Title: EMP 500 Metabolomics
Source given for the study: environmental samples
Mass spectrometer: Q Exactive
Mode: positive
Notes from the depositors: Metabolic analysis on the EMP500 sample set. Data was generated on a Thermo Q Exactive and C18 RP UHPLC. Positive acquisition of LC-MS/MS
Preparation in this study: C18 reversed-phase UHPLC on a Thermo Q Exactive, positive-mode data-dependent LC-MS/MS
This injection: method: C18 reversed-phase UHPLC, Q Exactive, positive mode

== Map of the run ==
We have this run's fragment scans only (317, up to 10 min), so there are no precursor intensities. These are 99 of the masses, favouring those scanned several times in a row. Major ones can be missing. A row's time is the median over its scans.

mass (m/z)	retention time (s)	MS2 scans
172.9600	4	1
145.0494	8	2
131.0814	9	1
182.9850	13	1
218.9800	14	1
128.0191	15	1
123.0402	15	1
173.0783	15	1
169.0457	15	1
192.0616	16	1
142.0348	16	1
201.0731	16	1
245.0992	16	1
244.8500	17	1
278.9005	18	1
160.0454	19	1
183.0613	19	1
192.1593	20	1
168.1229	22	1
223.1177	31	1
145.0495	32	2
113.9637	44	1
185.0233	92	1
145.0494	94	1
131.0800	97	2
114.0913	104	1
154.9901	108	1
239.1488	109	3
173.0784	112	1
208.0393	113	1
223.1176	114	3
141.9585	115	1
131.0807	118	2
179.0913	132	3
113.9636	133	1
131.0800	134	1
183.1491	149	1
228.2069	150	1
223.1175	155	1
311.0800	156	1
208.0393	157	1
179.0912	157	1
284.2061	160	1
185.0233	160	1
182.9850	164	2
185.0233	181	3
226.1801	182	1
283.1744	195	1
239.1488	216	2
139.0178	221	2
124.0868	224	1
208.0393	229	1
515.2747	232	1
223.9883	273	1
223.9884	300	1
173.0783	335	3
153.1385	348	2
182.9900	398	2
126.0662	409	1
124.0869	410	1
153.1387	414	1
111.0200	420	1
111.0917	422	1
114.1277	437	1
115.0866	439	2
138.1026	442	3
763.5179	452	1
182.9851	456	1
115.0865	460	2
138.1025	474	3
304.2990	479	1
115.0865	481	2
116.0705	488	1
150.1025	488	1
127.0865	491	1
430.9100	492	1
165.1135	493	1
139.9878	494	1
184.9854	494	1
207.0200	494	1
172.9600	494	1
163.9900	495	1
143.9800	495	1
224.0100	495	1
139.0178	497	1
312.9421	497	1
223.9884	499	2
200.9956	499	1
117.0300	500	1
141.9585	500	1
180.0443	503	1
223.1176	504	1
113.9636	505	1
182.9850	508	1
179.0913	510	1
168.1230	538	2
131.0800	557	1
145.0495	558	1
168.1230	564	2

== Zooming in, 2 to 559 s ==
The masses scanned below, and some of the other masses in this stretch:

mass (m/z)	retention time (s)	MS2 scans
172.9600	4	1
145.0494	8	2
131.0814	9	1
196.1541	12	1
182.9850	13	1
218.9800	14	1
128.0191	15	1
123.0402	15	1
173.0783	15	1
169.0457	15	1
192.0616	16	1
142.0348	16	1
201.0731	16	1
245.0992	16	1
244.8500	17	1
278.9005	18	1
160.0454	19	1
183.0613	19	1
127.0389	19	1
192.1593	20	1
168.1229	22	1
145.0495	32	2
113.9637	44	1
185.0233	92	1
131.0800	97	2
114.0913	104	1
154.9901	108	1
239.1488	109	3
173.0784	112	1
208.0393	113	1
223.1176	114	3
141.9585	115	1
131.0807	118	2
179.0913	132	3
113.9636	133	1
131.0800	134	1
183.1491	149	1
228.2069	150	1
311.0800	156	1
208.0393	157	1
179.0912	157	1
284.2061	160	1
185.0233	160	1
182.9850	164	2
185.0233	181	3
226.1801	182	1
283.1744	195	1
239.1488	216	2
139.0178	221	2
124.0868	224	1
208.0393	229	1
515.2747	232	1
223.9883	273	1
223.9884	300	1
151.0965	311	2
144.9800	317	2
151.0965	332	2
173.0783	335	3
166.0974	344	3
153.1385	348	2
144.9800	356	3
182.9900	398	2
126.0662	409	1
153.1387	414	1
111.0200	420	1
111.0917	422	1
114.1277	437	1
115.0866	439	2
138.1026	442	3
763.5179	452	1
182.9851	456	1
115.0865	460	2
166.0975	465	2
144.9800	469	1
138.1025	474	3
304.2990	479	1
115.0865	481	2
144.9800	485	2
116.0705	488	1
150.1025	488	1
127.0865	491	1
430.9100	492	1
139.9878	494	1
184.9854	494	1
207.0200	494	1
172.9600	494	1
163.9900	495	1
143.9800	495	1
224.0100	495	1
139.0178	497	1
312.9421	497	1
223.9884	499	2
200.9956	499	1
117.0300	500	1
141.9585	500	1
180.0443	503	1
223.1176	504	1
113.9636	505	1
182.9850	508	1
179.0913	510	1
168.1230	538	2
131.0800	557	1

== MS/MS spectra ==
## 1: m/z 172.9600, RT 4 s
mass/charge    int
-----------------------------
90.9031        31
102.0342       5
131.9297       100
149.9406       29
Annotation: Likely inorganic or metal-containing ion.

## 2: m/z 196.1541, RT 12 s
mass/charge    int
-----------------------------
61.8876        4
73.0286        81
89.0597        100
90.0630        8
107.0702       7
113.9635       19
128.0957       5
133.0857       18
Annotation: [M+NH4]+ of C8H18O4; best candidate, uncertain: 2-[2-(2-Ethoxyethoxy)ethoxy]ethanol, CCOCCOCCOCCO. Likely class: Organooxygen compounds.
Possible structures for C8H18O4 [M+NH4]+ (probability):
  0.67 2-[2-(2-Ethoxyethoxy)ethoxy]ethanol, CCOCCOCCOCCO
  0.33 something else
Assigned peaks:
  m/z 133.0857 C6H13O3+
  m/z 107.0702 C4H11O3+ (C4H11NO lost)
  m/z 89.0597 C4H9O2+
  m/z 73.0286 C3H5O2+

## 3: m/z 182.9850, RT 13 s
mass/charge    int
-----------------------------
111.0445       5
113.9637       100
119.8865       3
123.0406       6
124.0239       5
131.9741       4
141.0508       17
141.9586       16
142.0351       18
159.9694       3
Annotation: Likely inorganic or metal-containing ion.

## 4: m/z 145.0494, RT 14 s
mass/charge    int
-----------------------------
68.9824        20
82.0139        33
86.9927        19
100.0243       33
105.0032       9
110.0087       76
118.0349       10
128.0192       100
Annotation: Composition C6H9O4+; not identified further. This scan alone may not settle the call.

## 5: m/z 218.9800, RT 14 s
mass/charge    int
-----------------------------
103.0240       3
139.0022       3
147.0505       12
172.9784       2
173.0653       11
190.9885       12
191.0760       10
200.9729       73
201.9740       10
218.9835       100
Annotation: Likely inorganic or metal-containing ion. This scan alone may not settle the call.

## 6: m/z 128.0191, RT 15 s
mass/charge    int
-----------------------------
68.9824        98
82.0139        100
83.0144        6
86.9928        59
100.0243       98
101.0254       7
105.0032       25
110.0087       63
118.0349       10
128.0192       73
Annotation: Probably not a sample metabolite as such: magnesium adduct ion, MgC3H6NO3+.

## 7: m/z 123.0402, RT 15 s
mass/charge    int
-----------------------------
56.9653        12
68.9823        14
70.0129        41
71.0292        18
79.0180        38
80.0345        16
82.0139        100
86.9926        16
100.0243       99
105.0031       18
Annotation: Probably not a sample metabolite as such: magnesium adduct ion, MgC4H7N2O+. This scan alone may not settle the call.

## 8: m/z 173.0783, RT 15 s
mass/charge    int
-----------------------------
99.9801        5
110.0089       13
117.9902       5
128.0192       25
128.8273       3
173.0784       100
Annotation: Composition C6H14NaO4+; not identified further. Another ion of the same compound would help confirm this.

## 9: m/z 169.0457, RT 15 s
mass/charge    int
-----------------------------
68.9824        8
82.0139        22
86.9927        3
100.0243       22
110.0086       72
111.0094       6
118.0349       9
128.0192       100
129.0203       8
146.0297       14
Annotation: Probably not a sample metabolite as such: magnesium adduct ion, MgC5H9N2O3+.

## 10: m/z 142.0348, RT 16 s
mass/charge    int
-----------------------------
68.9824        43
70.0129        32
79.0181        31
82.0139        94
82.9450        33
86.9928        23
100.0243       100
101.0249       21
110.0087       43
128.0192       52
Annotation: Mass differences fit CH4O to 110.0087, C2H2O to 100.0243, C2H4O2 to 82.0139.

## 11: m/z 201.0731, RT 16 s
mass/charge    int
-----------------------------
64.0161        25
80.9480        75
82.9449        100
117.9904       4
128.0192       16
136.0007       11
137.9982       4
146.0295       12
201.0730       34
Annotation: Likely inorganic or metal-containing ion.

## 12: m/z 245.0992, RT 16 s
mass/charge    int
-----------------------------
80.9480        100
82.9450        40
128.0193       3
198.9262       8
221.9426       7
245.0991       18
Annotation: Composition C9H18NaO6+; not identified further. Another ion of the same compound would help confirm this. Some main peaks are unassigned, so the spectrum may be mixed.

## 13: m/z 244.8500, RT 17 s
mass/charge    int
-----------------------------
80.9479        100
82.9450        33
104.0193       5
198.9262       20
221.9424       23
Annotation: Likely inorganic or metal-containing ion.

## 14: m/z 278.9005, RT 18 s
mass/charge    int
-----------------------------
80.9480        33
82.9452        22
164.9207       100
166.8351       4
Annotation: Likely inorganic or metal-containing ion.

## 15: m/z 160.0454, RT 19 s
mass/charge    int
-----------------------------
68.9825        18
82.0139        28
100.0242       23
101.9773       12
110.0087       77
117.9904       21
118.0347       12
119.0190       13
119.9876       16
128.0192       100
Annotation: Mass differences fit CH4O to 128.0192, C2H2O to 118.0347, C2H4O2 to 100.0242, C3H9NO2 to 68.9825.

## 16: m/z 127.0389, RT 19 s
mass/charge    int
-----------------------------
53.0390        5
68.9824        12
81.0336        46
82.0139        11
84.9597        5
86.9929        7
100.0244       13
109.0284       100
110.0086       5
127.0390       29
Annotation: Composition C6H7O3+; not identified further. This scan alone may not settle the call.
Assigned peaks:
  m/z 127.0390 precursor
  m/z 109.0284 C6H5O2+ (H2O lost)
  m/z 81.0336 C5H5O+ (CH2O2 lost)
  m/z 53.0390 C4H5+ (C2H2O3 lost)

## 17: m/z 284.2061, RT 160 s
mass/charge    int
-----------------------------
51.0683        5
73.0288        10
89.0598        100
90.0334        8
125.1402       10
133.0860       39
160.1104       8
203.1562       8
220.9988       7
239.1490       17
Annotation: Ion C12H30NO6+, likely [M+NH4]+ of C12H26O6; structure open. Likely class: Organooxygen compounds.
Possible structures for C12H26O6 [M+NH4]+ (probability):
  0.53 3,6,9,12,15-Pentaoxaheptadecan-1-ol, CCOCCOCCOCCOCCOCCO
  0.47 something else
Assigned peaks:
  m/z 239.1490 C10H23O6+ (C2H7N lost)
  m/z 133.0860 C6H13O3+
  m/z 89.0598 C4H9O2+
  m/z 73.0288 C3H5O2+

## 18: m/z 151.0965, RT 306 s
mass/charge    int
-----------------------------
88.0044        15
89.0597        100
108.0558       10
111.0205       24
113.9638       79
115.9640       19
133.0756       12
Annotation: Likely Triethylene glycol, OCCOCCOCCO (C6H14O4, [M+H]+). Some main peaks are unassigned, so the spectrum may be mixed.

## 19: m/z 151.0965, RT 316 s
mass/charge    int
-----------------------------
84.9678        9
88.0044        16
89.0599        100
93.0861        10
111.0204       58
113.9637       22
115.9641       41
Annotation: Likely Triethylene glycol, OCCOCCOCCO (C6H14O4, [M+H]+). Some main peaks are unassigned, so the spectrum may be mixed.

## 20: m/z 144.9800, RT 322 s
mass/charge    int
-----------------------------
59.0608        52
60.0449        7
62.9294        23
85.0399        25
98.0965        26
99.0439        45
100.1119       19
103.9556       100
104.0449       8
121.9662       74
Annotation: Likely inorganic or metal-containing ion.

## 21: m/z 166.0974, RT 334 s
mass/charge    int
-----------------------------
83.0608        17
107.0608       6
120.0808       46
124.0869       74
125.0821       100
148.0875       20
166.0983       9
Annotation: Ion C8H12N3O+, likely [M+H]+ of C8H11N3O; structure open.

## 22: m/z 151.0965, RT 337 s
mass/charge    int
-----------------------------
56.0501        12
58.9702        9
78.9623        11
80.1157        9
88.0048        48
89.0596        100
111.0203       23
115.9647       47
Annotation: Likely Triethylene glycol, OCCOCCOCCO (C6H14O4, [M+H]+). Some main peaks are unassigned, so the spectrum may be mixed.

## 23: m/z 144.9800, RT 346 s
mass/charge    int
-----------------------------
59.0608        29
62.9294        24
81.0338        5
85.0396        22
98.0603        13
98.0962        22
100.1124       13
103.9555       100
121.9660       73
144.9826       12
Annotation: Likely inorganic or metal-containing ion. This scan alone may not settle the call.

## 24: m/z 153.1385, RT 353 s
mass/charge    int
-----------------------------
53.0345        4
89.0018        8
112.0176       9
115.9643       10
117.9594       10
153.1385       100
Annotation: Best ion formula, uncertain: C9H17N2+. This scan alone may not settle the call.

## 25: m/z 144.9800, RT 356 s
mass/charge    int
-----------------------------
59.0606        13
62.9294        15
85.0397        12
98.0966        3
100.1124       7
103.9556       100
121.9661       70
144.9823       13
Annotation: Likely inorganic or metal-containing ion.

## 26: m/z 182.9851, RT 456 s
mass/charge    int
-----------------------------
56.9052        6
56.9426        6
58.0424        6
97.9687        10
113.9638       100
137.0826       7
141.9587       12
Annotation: Likely inorganic or metal-containing ion.

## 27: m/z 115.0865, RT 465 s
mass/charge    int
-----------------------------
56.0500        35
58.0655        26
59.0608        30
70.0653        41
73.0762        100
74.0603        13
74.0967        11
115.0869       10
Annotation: Ion C5H11N2O+, likely [M+H]+ of C5H10N2O; structure open.
Assigned peaks:
  m/z 115.0869 precursor
  m/z 74.0603 C3H8NO+ (C2H3N lost)
  m/z 73.0762 C3H9N2+ (C2H2O lost)
  m/z 70.0653 C4H8N+ (CH3NO lost)
  m/z 59.0608 C2H7N2+ (C3H4O lost)
  m/z 58.0655 C3H8N+ (C2H3NO lost)
  m/z 56.0500 C3H6N+ (C2H5NO lost)

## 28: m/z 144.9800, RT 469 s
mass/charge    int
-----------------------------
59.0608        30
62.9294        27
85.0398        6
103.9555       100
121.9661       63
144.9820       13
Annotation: Likely inorganic or metal-containing ion.

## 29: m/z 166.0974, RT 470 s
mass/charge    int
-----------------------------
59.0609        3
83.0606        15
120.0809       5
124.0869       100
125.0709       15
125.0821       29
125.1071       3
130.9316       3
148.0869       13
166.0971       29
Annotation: Ion C8H12N3O+, likely [M+H]+ of C8H11N3O; structure open.
Possible structures for C8H11N3O [M+H]+ (probability):
  0.09 N-(2,5-dimethylpyrimidin-4-yl)acetamide, CC(=O)Nc1nc(C)ncc1C (in silico)
  0.04 CC(=O)Nc1cnc(C)nc1C (in silico)
  0.04 CC(=O)Nc1nc(C)cnc1C (in silico)
  0.83 something else
Assigned peaks:
  m/z 166.0971 precursor
  m/z 148.0869 C8H10N3+ (H2O lost)
  m/z 125.0709 C6H9N2O+ (C2H3N lost)
  m/z 124.0869 C6H10N3+ (C2H2O lost)
  m/z 83.0606 C4H7N2+ (C4H5NO lost)

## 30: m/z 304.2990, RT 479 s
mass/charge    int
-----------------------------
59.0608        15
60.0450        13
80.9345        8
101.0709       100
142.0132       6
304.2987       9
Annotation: Composition C21H38N+; not identified further. This scan alone may not settle the call. Some main peaks are unassigned, so the spectrum may be mixed.

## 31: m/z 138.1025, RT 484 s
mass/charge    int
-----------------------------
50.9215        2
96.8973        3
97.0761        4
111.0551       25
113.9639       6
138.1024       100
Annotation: Ion C7H12N3+, likely [M+H]+ of C7H11N3; structure open.

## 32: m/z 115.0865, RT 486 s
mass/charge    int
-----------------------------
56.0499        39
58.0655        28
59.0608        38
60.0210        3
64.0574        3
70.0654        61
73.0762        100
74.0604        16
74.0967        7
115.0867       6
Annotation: Ion C5H11N2O+, likely [M+H]+ of C5H10N2O; structure open.
Assigned peaks:
  m/z 115.0867 precursor
  m/z 74.0604 C3H8NO+ (C2H3N lost)
  m/z 73.0762 C3H9N2+ (C2H2O lost)
  m/z 70.0654 C4H8N+ (CH3NO lost)
  m/z 59.0608 C2H7N2+ (C3H4O lost)
  m/z 58.0655 C3H8N+ (C2H3NO lost)
  m/z 56.0499 C3H6N+ (C2H5NO lost)

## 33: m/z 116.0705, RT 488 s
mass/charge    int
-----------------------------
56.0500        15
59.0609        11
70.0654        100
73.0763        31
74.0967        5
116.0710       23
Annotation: [M+H]+ of C5H9NO2; probably Proline, O=C(O)C1CCCN1 or a near isomer. Likely class: Carboxylic acids and derivatives.
Possible structures for C5H9NO2 [M+H]+ (probability):
  0.46 Proline, O=C(O)C1CCCN1
  0.54 something else
Assigned peaks:
  m/z 116.0710 precursor
  m/z 70.0654 C4H8N+ (CH2O2 lost)
  m/z 56.0500 C3H6N+ (C2H4O2 lost)

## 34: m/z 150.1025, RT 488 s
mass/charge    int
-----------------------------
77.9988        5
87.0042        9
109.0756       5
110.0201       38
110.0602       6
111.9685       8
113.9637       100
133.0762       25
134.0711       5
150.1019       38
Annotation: Composition C8H12N3+; not identified further. This scan alone may not settle the call. Some main peaks are unassigned, so the spectrum may be mixed.

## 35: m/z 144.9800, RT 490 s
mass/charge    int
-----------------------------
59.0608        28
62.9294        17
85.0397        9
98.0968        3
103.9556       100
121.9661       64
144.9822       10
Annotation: Likely inorganic or metal-containing ion.

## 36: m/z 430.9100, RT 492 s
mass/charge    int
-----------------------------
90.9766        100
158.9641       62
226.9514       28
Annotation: Likely salt cluster ion.

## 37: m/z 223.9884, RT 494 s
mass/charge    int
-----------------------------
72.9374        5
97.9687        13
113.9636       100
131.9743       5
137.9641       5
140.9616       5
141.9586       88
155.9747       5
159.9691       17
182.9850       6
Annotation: Likely inorganic or metal-containing ion.

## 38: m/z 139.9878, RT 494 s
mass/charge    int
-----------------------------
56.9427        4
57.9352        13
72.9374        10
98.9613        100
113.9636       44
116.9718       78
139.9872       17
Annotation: Likely inorganic or metal-containing ion.

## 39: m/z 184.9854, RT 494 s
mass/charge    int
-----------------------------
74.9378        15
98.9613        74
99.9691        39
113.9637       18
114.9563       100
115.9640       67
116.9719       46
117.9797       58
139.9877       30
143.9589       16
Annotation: Likely inorganic or metal-containing ion.

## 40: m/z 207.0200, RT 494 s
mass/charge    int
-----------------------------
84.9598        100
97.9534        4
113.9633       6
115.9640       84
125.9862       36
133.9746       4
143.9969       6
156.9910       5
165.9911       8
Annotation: Likely inorganic or metal-containing ion.

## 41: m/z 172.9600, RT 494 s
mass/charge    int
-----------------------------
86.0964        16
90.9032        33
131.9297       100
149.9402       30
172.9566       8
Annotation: Likely inorganic or metal-containing ion.

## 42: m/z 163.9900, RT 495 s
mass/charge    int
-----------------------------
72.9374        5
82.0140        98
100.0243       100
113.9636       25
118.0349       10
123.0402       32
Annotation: Probably not a sample metabolite as such: iron adduct ion, FeC5H6N3+. This scan alone may not settle the call.

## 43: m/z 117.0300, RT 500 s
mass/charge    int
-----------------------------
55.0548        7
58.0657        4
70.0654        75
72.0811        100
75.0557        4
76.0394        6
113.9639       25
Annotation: No annotation.

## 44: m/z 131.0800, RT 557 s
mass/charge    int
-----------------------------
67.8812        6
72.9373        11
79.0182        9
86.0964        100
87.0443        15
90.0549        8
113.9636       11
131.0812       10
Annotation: Small ions: 90.0549 C3H8NO2+, 87.0443 C4H7O2+.

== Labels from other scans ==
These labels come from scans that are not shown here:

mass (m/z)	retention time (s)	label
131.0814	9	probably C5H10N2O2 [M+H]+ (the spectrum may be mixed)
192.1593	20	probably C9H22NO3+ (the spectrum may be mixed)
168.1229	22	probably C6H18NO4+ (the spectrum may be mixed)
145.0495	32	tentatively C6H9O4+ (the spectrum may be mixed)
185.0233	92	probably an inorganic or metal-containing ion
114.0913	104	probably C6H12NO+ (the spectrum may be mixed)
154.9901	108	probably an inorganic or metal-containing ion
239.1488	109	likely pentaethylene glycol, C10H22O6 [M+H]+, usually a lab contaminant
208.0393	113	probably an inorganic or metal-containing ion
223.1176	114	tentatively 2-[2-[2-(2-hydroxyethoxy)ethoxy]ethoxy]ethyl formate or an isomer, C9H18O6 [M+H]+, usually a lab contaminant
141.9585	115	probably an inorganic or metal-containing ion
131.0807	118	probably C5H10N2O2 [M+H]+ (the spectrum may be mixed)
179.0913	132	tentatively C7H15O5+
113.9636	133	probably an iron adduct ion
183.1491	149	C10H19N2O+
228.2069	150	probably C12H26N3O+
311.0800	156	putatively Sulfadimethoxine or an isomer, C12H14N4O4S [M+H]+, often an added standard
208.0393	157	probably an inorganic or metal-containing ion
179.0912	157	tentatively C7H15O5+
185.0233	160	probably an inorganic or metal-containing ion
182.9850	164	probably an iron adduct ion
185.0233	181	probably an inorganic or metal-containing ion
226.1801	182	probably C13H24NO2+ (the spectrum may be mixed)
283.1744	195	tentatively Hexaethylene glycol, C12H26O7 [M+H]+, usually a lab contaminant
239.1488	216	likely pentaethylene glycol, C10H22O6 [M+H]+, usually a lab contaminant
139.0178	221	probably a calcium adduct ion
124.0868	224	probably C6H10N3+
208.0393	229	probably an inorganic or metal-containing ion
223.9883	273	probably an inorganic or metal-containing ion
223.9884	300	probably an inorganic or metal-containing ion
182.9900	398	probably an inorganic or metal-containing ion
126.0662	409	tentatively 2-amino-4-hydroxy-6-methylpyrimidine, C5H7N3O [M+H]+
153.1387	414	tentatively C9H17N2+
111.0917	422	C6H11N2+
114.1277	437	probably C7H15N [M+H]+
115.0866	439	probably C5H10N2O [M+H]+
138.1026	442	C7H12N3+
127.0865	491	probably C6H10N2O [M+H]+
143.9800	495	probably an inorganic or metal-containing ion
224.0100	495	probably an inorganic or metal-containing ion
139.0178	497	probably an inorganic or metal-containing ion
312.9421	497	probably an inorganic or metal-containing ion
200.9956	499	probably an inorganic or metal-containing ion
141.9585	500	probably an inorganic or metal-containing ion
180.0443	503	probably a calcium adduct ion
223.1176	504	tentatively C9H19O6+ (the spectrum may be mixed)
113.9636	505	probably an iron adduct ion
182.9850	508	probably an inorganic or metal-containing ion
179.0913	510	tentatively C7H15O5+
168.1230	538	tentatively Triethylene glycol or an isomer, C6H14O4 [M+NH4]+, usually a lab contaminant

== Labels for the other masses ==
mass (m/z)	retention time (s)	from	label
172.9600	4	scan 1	probably an inorganic or metal-containing ion
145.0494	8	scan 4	probably C6H9O4+
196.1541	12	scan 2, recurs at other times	tentatively 2-[2-(2-Ethoxyethoxy)ethoxy]ethanol, C8H18O4 [M+NH4]+, usually a lab contaminant (perhaps background, or a peak's tail)
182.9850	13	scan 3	probably an inorganic or metal-containing ion
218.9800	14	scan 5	probably an inorganic or metal-containing ion
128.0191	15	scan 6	probably a magnesium adduct ion
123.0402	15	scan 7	probably a magnesium adduct ion
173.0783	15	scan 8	probably C6H14NaO4+
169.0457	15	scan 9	probably a magnesium adduct ion
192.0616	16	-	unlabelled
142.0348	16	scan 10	unlabelled
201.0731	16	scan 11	probably an inorganic or metal-containing ion
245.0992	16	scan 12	probably C9H18NaO6+ (the spectrum may be mixed)
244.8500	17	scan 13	probably an inorganic or metal-containing ion
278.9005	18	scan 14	probably an inorganic or metal-containing ion
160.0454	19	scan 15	unlabelled
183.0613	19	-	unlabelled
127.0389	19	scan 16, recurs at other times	probably C6H7O3+ (perhaps background, or a peak's tail)
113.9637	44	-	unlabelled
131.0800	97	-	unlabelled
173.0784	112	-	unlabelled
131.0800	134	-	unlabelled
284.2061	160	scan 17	probably C12H26O6 [M+NH4]+
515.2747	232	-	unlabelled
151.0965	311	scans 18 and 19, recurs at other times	likely Triethylene glycol, C6H14O4 [M+H]+ (the spectrum may be mixed), usually a lab contaminant (perhaps background, or a peak's tail)
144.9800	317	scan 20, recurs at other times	probably an inorganic or metal-containing ion (perhaps background, or a peak's tail)
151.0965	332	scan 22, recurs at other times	likely Triethylene glycol, C6H14O4 [M+H]+ (the spectrum may be mixed), usually a lab contaminant (perhaps background, or a peak's tail)
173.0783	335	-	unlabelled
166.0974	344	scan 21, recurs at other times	probably C8H11N3O [M+H]+ (perhaps background, or a peak's tail)
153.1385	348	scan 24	tentatively C9H17N2+
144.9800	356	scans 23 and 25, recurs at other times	probably an inorganic or metal-containing ion (perhaps background, or a peak's tail)
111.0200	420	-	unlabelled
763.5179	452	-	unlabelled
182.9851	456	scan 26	probably an inorganic or metal-containing ion
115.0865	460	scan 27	probably C5H10N2O [M+H]+
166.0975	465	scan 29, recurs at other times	probably C8H11N3O [M+H]+ (perhaps background, or a peak's tail)
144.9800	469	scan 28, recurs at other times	probably an inorganic or metal-containing ion (perhaps background, or a peak's tail)
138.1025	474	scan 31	probably C7H11N3 [M+H]+
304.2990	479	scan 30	probably C21H38N+ (the spectrum may be mixed)
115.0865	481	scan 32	probably C5H10N2O [M+H]+
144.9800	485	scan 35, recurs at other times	probably an inorganic or metal-containing ion (perhaps background, or a peak's tail)
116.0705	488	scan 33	likely Proline or an isomer, C5H9NO2 [M+H]+
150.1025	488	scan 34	probably C8H12N3+ (the spectrum may be mixed)
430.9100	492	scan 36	probably a salt cluster ion
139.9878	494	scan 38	probably an inorganic or metal-containing ion
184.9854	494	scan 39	probably an inorganic or metal-containing ion
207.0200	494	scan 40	probably an inorganic or metal-containing ion
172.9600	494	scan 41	probably an inorganic or metal-containing ion
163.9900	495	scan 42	probably an iron adduct ion
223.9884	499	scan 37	probably an inorganic or metal-containing ion
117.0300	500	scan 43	unlabelled
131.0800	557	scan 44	unlabelled